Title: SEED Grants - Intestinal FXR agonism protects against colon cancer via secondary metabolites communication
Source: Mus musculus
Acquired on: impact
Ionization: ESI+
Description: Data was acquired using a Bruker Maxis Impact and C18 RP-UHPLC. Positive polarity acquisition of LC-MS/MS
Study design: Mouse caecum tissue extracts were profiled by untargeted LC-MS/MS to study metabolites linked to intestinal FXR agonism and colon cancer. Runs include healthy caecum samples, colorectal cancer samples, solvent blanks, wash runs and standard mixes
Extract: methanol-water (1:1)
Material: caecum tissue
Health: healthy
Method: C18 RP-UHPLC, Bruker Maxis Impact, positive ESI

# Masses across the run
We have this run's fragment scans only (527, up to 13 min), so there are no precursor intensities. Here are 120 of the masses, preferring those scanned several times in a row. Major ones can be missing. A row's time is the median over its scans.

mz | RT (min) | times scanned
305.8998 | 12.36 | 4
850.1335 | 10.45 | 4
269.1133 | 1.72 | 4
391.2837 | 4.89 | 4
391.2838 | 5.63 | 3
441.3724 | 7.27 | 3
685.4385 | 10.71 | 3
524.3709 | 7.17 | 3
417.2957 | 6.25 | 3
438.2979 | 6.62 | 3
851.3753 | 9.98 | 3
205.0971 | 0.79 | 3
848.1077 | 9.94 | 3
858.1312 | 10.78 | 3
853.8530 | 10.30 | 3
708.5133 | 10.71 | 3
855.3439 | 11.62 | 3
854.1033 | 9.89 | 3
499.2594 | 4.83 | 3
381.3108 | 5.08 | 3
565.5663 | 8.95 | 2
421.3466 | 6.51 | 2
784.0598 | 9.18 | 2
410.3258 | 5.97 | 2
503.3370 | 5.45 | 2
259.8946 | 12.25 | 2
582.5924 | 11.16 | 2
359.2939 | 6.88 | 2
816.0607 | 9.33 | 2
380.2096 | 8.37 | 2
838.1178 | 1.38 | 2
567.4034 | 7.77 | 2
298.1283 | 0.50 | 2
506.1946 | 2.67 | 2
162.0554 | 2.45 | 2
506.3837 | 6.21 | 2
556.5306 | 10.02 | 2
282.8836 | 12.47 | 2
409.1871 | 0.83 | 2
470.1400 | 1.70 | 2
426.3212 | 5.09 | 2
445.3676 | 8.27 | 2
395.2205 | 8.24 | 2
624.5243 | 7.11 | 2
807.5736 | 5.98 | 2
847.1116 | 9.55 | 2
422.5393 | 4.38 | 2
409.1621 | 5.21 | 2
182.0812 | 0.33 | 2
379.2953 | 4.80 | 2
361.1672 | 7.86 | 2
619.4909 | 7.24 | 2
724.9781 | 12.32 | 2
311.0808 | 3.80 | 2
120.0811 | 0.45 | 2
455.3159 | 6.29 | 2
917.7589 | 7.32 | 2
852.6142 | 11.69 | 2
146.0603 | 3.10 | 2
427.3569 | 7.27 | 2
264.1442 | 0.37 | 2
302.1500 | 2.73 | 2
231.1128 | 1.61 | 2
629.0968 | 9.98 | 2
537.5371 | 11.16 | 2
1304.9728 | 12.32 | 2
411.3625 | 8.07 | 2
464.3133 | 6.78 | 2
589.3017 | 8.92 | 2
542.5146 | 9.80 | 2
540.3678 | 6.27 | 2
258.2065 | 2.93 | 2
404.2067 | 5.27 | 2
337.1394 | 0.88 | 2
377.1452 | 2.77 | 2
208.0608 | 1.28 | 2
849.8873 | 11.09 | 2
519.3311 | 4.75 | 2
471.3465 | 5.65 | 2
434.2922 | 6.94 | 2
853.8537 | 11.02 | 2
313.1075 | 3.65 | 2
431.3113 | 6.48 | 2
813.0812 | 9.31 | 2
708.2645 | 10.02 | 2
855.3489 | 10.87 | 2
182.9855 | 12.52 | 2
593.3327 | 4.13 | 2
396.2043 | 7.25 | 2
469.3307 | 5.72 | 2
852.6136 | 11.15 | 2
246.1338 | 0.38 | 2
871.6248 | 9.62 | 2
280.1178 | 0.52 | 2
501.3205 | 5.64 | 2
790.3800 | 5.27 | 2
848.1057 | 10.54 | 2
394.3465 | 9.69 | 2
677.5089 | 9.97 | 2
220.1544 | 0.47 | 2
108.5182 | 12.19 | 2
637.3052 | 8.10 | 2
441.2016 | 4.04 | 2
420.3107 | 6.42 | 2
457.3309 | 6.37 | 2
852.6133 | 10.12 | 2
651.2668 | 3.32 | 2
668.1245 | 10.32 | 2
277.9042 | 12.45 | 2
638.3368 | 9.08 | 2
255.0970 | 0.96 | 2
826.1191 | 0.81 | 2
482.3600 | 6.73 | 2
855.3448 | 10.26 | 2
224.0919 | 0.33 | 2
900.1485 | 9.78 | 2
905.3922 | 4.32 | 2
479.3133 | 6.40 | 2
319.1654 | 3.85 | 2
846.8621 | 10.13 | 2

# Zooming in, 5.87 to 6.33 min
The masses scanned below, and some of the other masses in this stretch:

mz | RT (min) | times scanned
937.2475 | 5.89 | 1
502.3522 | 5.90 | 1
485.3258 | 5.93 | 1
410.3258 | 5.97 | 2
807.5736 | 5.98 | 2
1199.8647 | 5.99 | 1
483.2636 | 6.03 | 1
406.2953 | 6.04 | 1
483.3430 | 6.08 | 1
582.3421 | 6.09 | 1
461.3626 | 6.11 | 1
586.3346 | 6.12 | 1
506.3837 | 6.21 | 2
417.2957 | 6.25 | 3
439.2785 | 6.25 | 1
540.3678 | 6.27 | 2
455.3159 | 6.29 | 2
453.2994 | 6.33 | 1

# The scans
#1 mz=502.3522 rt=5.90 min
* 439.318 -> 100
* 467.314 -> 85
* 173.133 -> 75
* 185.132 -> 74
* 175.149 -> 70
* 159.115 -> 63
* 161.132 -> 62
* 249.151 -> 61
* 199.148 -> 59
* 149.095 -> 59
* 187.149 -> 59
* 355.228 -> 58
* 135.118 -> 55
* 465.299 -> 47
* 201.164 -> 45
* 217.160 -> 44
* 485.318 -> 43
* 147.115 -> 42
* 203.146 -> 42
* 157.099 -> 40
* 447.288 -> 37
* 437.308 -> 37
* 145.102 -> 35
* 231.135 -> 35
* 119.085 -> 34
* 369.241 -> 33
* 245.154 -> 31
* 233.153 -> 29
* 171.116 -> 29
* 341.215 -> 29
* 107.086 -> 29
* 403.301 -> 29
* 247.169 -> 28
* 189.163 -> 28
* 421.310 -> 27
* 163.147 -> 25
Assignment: Ion formula C30H48NO5+; adduct and structure open. This scan alone may not settle the call. Confidence 0.94.
Annotated peaks: 467.314 C30H43O4+; 421.310 C29H41O2+; 403.301 C29H39O+; 369.241 C24H33O3+; 355.228 C23H31O3+; 249.151 C18H19N+•; 247.169 C16H23O2+; 245.154 C16H21O2+; 233.153 C15H21O2+; 217.160 C15H21O+; 201.164 C15H21+; 199.148 C15H19+; 187.149 C14H19+; 175.149 C13H19+; 173.133 C13H17+; 171.116 C13H15+; 161.132 C12H17+; 145.102 C11H13+; 119.085 C9H11+; 107.086 C8H11+

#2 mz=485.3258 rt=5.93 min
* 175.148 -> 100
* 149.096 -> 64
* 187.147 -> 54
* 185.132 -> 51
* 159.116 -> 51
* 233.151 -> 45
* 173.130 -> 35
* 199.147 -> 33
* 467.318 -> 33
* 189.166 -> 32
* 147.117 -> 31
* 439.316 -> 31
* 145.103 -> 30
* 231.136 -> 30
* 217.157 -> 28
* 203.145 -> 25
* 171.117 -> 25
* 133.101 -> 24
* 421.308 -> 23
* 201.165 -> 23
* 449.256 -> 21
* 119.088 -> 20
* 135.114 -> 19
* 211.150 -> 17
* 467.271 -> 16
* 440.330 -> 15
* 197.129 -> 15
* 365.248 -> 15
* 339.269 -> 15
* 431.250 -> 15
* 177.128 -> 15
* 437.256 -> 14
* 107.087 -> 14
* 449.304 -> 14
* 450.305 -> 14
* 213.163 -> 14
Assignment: Best ion formula, uncertain: C30H45O5+. This scan alone may not settle the call.

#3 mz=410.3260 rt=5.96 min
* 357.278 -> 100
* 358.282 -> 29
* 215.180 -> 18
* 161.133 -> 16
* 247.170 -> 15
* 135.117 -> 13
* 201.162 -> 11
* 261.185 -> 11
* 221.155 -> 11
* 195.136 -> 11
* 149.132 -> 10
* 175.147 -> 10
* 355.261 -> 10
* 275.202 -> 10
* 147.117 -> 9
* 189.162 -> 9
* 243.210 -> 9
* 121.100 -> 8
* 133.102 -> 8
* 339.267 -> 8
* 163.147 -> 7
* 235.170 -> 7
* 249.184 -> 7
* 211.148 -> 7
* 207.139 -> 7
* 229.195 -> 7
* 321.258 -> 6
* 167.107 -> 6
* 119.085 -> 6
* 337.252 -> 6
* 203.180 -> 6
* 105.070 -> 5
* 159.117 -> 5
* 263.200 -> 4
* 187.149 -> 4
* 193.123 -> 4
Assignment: Ion formula C24H44NO4+; adduct and structure open. This scan alone may not settle the call. Confidence 0.98.
Annotated peaks: 357.278 C24H37O2+; 321.258 C24H33+; 263.200 C17H27O2+; 249.184 C16H25O2+; 235.170 C15H23O2+; 221.155 C14H21O2+; 215.180 C16H23+; 211.148 C16H19+; 207.139 C13H19O2+; 203.180 C15H23+; 187.149 C14H19+; 167.107 C10H15O2+; 163.147 C12H19+; 161.133 C12H17+; 159.117 C12H15+; 149.132 C11H17+; 147.117 C11H15+; 135.117 C10H15+; 133.102 C10H13+; 119.085 C9H11+; 105.070 C8H9+
Chance of each structure for C24H40O4 [M+NH4]+: 0.10 Deoxycholic acid, CC(CCC(=O)O)C1CCC2C3CCC4CC(O)CCC4(C)C3CC(O)C12C; 0.04 Hyodeoxycholic acid, CC(CCC(=O)O)C1CCC2C3CC(O)C4CC(O)CCC4(C)C3CCC12C; 0.03 Isodeoxycholic acid, CC(CCC(=O)O)C1CCC2C3C(O)CC4CCCCC4(C)C3CC(O)C12C; 0.83 other

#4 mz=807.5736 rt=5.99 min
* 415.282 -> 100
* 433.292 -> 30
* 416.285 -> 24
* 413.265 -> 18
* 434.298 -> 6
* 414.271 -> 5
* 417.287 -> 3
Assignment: Ion formula C48H80NaO8+; adduct and structure open. Confidence 1.00.
Annotated peaks: 433.292 C24H42NaO5+; 415.282 C24H40NaO4+; 413.265 C24H38NaO4+

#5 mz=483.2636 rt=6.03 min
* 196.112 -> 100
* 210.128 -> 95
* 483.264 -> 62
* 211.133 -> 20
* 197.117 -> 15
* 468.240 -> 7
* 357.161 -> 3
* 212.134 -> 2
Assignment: Tentatively CN(C)c1ccc(-c2ccc(CN(C(=O)C3CCCCC3)c3cccc(C=CC(=O)O)c3)cc2)cc1 (C31H34N2O3, [M+H]+). Confidence 0.70.
Annotated peaks: 483.264 C31H35N2O3+ precursor; 210.128 C15H16N+; 196.112 C14H14N+
Chance of each structure for C31H34N2O3 [M+H]+: 0.70 CN(C)c1ccc(-c2ccc(CN(C(=O)C3CCCCC3)c3cccc(C=CC(=O)O)c3)cc2)cc1; 0.04 CN(C)c1ccc(-c2ccc(CC3(C(=O)Nc4cccc(C=CC(=O)O)c4)CCCCC3)cc2)cc1; 0.26 other

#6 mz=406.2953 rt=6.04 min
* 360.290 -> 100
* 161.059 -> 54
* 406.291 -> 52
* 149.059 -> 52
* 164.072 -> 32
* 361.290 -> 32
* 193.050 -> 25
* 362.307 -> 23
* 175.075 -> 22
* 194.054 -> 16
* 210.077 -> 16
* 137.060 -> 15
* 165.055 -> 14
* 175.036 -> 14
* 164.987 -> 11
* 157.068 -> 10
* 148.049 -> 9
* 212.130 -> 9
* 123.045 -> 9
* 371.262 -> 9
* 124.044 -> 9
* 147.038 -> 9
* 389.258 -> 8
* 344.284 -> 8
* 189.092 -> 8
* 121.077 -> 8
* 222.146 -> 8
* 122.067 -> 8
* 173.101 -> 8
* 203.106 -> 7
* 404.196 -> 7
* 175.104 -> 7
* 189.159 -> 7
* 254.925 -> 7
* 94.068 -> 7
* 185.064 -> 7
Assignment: Losses from the precursor: CO2 to 362.307, CH2O2 to 360.290. Ranked ion formulas (unconfirmed): C24H40NO4+, score 0.91. Top candidate: [M+H]+ of C24H39NO4. If C24H40NO4+: fragment formulas: 362.307 C23H40NO2+, 360.290 C23H38NO2+, 210.077 C10H12NO4+, 193.050 C10H9O4+, 189.092 C12H13O2+, 175.075 C11H11O2+, 165.055 C9H9O3+, 161.059 C10H9O2+, 149.059 C9H9O2+, 137.060 C8H9O2+, 123.045 C7H7O2+.

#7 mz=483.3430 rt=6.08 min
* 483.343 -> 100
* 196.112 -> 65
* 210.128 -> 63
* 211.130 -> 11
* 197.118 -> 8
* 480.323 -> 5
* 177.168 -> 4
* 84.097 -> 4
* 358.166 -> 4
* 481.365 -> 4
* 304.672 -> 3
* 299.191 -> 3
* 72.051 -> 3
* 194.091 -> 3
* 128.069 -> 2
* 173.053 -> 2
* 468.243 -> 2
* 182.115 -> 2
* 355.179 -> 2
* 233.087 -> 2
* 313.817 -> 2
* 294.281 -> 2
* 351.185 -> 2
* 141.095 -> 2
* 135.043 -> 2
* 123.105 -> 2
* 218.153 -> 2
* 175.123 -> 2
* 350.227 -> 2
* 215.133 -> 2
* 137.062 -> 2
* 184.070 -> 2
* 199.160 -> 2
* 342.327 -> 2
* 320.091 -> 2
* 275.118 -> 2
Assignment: Best ion formula, uncertain: C29H48NaO4+. This scan alone may not settle the call.

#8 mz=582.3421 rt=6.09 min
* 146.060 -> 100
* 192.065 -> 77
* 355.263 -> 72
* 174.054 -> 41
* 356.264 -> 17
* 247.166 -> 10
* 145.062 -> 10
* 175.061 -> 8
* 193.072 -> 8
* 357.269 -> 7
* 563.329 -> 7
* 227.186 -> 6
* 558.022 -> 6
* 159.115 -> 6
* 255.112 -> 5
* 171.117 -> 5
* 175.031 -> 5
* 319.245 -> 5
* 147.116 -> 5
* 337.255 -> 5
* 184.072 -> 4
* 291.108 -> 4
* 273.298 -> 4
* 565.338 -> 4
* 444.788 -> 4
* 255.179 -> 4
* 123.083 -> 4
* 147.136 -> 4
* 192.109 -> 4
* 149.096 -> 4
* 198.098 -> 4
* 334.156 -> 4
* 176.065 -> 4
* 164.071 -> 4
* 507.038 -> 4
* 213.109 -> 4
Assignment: Likely formula C34H47NO7 ([M+H]+, ion C34H48NO7+). This scan alone may not settle the call. Confidence 0.91.
Annotated peaks: 355.263 C24H35O2+; 175.061 C7H11O5+; 171.117 C13H15+; 147.116 C11H15+; 146.060 C9H8NO+
Chance of each structure for C34H47NO7 [M+H]+: 0.15 CC(CCC(=O)O)C1CCC2C3C(O)CC4CC(OC(=O)CC5C(=O)Nc6ccccc65)CCC4(C)C3CC(O)C12C (in silico); 0.85 other

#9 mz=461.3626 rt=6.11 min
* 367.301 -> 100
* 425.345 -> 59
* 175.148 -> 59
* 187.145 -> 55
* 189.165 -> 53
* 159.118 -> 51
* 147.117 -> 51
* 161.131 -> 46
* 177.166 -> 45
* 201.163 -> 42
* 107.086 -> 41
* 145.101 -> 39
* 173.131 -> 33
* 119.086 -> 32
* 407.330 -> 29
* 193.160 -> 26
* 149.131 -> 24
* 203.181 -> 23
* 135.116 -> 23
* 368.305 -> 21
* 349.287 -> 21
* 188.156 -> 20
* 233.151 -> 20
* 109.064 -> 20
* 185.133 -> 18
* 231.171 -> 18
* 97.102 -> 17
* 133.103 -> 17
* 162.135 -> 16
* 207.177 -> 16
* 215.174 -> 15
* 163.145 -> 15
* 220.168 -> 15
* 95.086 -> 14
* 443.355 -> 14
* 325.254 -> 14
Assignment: Best ion formula, uncertain: C29H49O4+. Another ion of the same compound would help confirm this.

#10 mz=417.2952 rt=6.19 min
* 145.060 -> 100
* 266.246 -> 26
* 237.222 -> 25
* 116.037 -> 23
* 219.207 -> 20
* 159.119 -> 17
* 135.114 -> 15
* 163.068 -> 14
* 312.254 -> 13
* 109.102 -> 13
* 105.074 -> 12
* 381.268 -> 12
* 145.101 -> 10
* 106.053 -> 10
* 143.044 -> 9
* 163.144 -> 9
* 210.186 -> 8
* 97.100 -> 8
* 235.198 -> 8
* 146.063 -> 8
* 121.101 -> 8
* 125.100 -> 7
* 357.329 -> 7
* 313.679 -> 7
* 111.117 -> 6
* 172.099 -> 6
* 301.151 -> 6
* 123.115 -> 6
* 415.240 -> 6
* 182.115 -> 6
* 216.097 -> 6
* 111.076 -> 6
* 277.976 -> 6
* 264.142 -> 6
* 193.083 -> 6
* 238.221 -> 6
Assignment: Likely formula C21H40N2O6 ([M+H]+, ion C21H41N2O6+). This scan alone may not settle the call. Confidence 0.81.
Annotated peaks: 312.254 C18H34NO3+; 237.222 C16H29O+; 219.207 C11H27N2O2+; 210.186 C13H24NO+; 163.144 C7H19N2O2+; 145.101 C11H13+; 145.060 C5H9N2O3+; 121.101 C9H13+; 116.037 C7H4N2+•; 111.117 C8H15+; 109.102 C8H13+
Chance of each structure for C21H40N2O6 [M+H]+: 0.12 CCCCCCCCCCCCCC(O)CC(=O)NCC(=O)NC(CO)C(=O)O (in silico); 0.05 CC(C)CCCCCCCCCCC(O)CC(=O)NCC(=O)NC(CO)C(=O)O (in silico); 0.83 other

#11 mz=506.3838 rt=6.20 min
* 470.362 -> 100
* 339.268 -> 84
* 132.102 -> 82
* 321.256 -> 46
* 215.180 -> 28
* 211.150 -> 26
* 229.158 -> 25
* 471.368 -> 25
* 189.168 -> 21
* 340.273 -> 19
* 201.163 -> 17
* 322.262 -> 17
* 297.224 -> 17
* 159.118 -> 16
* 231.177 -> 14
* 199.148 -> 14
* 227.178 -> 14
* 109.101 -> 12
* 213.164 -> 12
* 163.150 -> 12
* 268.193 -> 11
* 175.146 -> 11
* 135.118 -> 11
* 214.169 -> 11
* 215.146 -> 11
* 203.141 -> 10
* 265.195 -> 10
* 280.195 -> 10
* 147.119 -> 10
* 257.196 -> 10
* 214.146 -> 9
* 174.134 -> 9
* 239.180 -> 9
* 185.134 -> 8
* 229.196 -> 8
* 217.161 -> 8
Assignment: Best ion formula, uncertain: C30H52NO5+. Another ion of the same compound would help confirm this.

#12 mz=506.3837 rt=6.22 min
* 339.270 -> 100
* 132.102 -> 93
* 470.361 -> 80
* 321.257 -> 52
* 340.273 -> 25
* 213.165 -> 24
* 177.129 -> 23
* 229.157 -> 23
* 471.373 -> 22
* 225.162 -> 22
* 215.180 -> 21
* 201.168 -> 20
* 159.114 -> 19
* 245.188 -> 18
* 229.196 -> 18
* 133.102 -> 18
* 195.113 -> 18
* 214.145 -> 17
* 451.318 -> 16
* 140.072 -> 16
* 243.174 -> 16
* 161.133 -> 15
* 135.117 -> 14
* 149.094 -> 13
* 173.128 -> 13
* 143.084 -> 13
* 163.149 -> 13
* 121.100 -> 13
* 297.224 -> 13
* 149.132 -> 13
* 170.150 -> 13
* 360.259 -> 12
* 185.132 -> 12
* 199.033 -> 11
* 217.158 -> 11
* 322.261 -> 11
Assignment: Ion formula C30H52NO5+; adduct and structure open. This scan alone may not settle the call.

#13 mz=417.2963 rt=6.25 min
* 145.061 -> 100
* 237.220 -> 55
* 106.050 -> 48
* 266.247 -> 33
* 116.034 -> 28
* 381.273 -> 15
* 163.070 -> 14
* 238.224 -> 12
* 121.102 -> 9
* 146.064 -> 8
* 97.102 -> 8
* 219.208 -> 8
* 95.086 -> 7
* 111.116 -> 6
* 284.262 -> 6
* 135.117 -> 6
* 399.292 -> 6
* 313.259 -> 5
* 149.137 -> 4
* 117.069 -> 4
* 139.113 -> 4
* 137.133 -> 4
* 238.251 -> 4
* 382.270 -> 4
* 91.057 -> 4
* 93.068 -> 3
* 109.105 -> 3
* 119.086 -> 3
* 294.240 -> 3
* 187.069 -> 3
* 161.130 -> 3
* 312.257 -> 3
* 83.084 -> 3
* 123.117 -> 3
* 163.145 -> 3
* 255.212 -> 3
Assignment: Likely formula C21H40N2O6 ([M+H]+, ion C21H41N2O6+). Confidence 0.96.
Annotated peaks: 266.247 C17H32NO+; 219.208 C11H27N2O2+; 145.061 C5H9N2O3+; 135.117 C10H15+; 121.102 C9H13+; 116.034 C4H6NO3+; 106.050 C3H8NO3+; 95.086 C7H11+
Chance of each structure for C21H40N2O6 [M+H]+: 0.18 CCCCCCCCCCCCCC(O)CC(=O)NCC(=O)NC(CO)C(=O)O (in silico); 0.04 CC(C)CCCCCCCCCCC(O)CC(=O)NCC(=O)NC(CO)C(=O)O (in silico); 0.78 other

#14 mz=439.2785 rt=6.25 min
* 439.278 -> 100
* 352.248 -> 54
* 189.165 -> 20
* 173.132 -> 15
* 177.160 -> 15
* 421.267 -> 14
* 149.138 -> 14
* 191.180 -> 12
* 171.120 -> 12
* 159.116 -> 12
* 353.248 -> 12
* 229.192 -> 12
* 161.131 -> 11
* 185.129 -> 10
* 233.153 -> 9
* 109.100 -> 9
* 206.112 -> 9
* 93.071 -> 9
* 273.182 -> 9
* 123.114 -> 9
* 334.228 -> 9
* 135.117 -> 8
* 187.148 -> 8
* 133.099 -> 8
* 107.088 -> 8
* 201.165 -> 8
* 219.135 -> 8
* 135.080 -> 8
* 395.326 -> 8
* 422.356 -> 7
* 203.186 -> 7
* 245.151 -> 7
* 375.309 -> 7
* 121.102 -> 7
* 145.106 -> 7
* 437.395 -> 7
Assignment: Comes out with scan 10, and the two masses fit one molecule, C21H40N2O6, as [M+H]+ there and [M+Na]+ here. So this ion is probably C21H40N2NaO6+.
Annotated peaks: 439.278 C21H40N2NaO6+ precursor; 421.267 C21H38N2NaO5+; 352.248 C20H34NO4+; 245.151 C14H22NaO2+; 233.153 C15H21O2+; 219.135 C12H20NaO2+; 201.165 C15H21+; 191.180 C14H23+; 189.165 C14H21+; 187.148 C14H19+; 185.129 C9H17N2O2+; 177.160 C8H21N2O2+; 173.132 C13H17+; 135.117 C10H15+; 135.080 C9H11O+; 93.071 C7H9+

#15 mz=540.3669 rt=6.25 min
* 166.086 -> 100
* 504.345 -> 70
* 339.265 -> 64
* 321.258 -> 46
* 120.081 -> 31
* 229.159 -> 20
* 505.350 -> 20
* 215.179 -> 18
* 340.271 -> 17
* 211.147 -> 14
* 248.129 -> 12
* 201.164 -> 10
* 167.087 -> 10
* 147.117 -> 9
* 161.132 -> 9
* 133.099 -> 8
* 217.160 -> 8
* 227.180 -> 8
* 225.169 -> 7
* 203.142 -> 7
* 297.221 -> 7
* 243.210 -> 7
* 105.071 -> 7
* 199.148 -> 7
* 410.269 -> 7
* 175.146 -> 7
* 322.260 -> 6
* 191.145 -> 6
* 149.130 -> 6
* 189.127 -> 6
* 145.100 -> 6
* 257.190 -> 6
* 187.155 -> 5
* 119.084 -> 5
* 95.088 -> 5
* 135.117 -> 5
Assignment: Likely Phe-DCA, CC(CCC(=O)NC(Cc1ccccc1)C(=O)O)C1CCC2C3CCC4CC(O)CCC4(C)C3CC(O)C12C (C33H49NO5, [M+H]+). Confidence 0.72.
Annotated peaks: 410.269 C26H36NO3+; 321.258 C24H33+; 297.221 C21H29O+; 257.190 C18H25O+; 248.129 C14H18NO3+ (*C(C)CCC(=O)NC(Cc1ccccc1)C(=O)O); 229.159 C16H21O+; 227.180 C17H23+; 217.160 C15H21O+; 215.179 C16H23+; 211.147 C16H19+; 203.142 C14H19O+; 201.164 C15H21+; 199.148 C15H19+; 189.127 C13H17O+; 166.086 C9H12NO2+ (*NC(Cc1ccccc1)C(=O)O); 147.117 C11H15+; 145.100 C11H13+; 135.117 C10H15+; 120.081 C8H10N+ phenylalanine immonium; 105.071 C8H9+
Chance of each structure for C33H49NO5 [M+H]+: 0.72 Phe-DCA, CC(CCC(=O)NC(Cc1ccccc1)C(=O)O)C1CCC2C3CCC4CC(O)CCC4(C)C3CC(O)C12C; 0.04 Phenylalanine conjugated chenodeoxycholic acid, CC(CCC(=O)NC(Cc1ccccc1)C(=O)O)C1CCC2C3C(O)CC4CC(O)CCC4(C)C3CCC12C; 0.24 other

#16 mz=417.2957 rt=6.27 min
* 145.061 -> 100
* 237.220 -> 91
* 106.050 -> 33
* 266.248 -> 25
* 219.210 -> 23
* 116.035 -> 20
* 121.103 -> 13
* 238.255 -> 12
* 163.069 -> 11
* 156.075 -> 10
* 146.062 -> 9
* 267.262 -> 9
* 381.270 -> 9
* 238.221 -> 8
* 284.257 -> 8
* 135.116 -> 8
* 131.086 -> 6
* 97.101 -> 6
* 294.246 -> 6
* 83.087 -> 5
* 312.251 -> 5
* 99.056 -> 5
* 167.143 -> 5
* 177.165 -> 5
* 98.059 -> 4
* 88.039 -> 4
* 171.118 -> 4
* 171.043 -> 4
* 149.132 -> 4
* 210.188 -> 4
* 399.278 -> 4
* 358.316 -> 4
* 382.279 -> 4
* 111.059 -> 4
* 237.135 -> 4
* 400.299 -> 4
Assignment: Ion formula C21H41N2O6+; adduct and structure open. This scan alone may not settle the call.

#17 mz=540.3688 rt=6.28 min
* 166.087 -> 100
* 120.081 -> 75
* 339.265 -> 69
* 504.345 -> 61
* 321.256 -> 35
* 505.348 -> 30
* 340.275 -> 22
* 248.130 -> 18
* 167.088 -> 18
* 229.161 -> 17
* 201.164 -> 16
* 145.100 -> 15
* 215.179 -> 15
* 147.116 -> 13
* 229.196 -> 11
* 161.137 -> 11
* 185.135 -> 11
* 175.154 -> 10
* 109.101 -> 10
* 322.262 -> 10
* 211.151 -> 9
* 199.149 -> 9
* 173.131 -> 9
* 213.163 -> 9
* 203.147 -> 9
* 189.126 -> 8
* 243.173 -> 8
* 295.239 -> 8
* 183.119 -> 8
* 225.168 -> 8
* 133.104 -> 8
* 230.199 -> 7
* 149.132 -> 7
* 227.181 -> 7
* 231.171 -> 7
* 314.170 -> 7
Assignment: C33H49NO5, seen as [M+H]+. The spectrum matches Phe-DCA, CC(CCC(=O)NC(Cc1ccccc1)C(=O)O)C1CCC2C3CCC4CC(O)CCC4(C)C3CC(O)C12C (MSI level 2). The spectrum does not separate it from Phenylalanine conjugated chenodeoxycholic acid (CC(CCC(=O)NC(Cc1ccccc1)C(=O)O)C1CCC2C3C(O)CC4CC(O)CCC4(C)C3CCC12C).
Annotated peaks: 248.130 C14H18NO3+; 229.196 C17H25+; 215.179 C16H23+; 213.163 C16H21+; 201.164 C15H21+; 199.149 C15H19+; 166.087 C9H12NO2+; 149.132 C11H17+; 147.116 C11H15+; 120.081 C8H10N+; 109.101 C8H13+

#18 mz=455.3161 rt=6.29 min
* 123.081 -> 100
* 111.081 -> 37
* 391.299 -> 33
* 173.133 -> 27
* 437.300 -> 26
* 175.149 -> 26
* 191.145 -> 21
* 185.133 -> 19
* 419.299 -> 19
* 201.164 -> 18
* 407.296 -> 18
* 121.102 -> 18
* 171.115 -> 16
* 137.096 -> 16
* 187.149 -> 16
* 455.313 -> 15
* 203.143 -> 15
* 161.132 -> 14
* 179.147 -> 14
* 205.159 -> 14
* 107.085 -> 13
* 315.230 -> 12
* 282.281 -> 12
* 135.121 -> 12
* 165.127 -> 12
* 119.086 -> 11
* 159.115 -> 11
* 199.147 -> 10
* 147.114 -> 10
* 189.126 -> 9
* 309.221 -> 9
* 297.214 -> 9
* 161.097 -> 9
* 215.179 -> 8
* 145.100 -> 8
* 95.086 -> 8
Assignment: Likely formula C29H42O4 ([M+H]+, ion C29H43O4+). Confidence 0.70.
Annotated peaks: 455.313 C29H43O4+ precursor; 407.296 C28H39O2+; 391.299 C28H39O+; 309.221 C22H29O+; 215.179 C16H23+; 205.159 C14H21O+; 203.143 C14H19O+; 201.164 C15H21+; 187.149 C14H19+; 185.133 C14H17+; 175.149 C13H19+; 173.133 C13H17+; 165.127 C11H17O+; 161.132 C12H17+; 161.097 C11H13O+; 137.096 C9H13O+; 123.081 C8H11O+; 121.102 C9H13+; 119.086 C9H11+; 111.081 C7H11O+; 107.085 C8H11+; 95.086 C7H11+

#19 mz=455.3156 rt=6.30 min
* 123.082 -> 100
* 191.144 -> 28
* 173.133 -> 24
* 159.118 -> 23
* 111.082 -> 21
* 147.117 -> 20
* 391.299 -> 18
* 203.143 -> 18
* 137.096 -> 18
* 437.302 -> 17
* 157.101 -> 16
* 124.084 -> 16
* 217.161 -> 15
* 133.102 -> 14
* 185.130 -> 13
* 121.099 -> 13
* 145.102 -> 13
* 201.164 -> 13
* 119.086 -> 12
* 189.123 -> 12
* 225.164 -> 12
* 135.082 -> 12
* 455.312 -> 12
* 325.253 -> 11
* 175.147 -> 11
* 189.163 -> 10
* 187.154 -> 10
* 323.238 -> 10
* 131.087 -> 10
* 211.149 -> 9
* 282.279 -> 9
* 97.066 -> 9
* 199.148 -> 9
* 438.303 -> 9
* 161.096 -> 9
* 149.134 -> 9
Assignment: Likely formula C29H42O4 ([M+H]+, ion C29H43O4+).

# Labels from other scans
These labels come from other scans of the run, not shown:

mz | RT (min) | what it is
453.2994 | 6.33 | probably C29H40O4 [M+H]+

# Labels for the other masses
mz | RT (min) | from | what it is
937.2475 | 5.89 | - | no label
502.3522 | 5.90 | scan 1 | probably C30H48NO5+
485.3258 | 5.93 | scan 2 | tentatively C30H45O5+
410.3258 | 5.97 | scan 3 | probably C24H44NO4+
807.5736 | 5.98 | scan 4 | C48H80NaO8+
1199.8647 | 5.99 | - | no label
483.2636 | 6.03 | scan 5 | tentatively CN(C)c1ccc(-c2ccc(CN(C(=O)C3CCCCC3)c3cccc(C=CC(=O)O)c3)cc2)cc1, C31H34N2O3 [M+H]+
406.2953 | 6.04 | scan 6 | no label
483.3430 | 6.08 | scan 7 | tentatively C29H48NaO4+
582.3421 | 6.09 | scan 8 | probably C34H47NO7 [M+H]+
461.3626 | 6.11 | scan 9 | tentatively C29H49O4+
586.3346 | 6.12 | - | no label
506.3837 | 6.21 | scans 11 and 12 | tentatively C30H52NO5+
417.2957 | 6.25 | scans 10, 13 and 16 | probably C21H40N2O6 [M+H]+
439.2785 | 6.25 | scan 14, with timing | probably [M+Na]+ of the molecule that gives 417.2957 (C21H40N2O6)
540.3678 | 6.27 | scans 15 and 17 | likely Phe-DCA, C33H49NO5 [M+H]+
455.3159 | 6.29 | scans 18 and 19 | probably C29H42O4 [M+H]+

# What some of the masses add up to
- At 6.25 min, 2 masses probably come from one molecule, C21H40N2O6: 417.2957 [M+H]+ and 439.2785 [M+Na]+.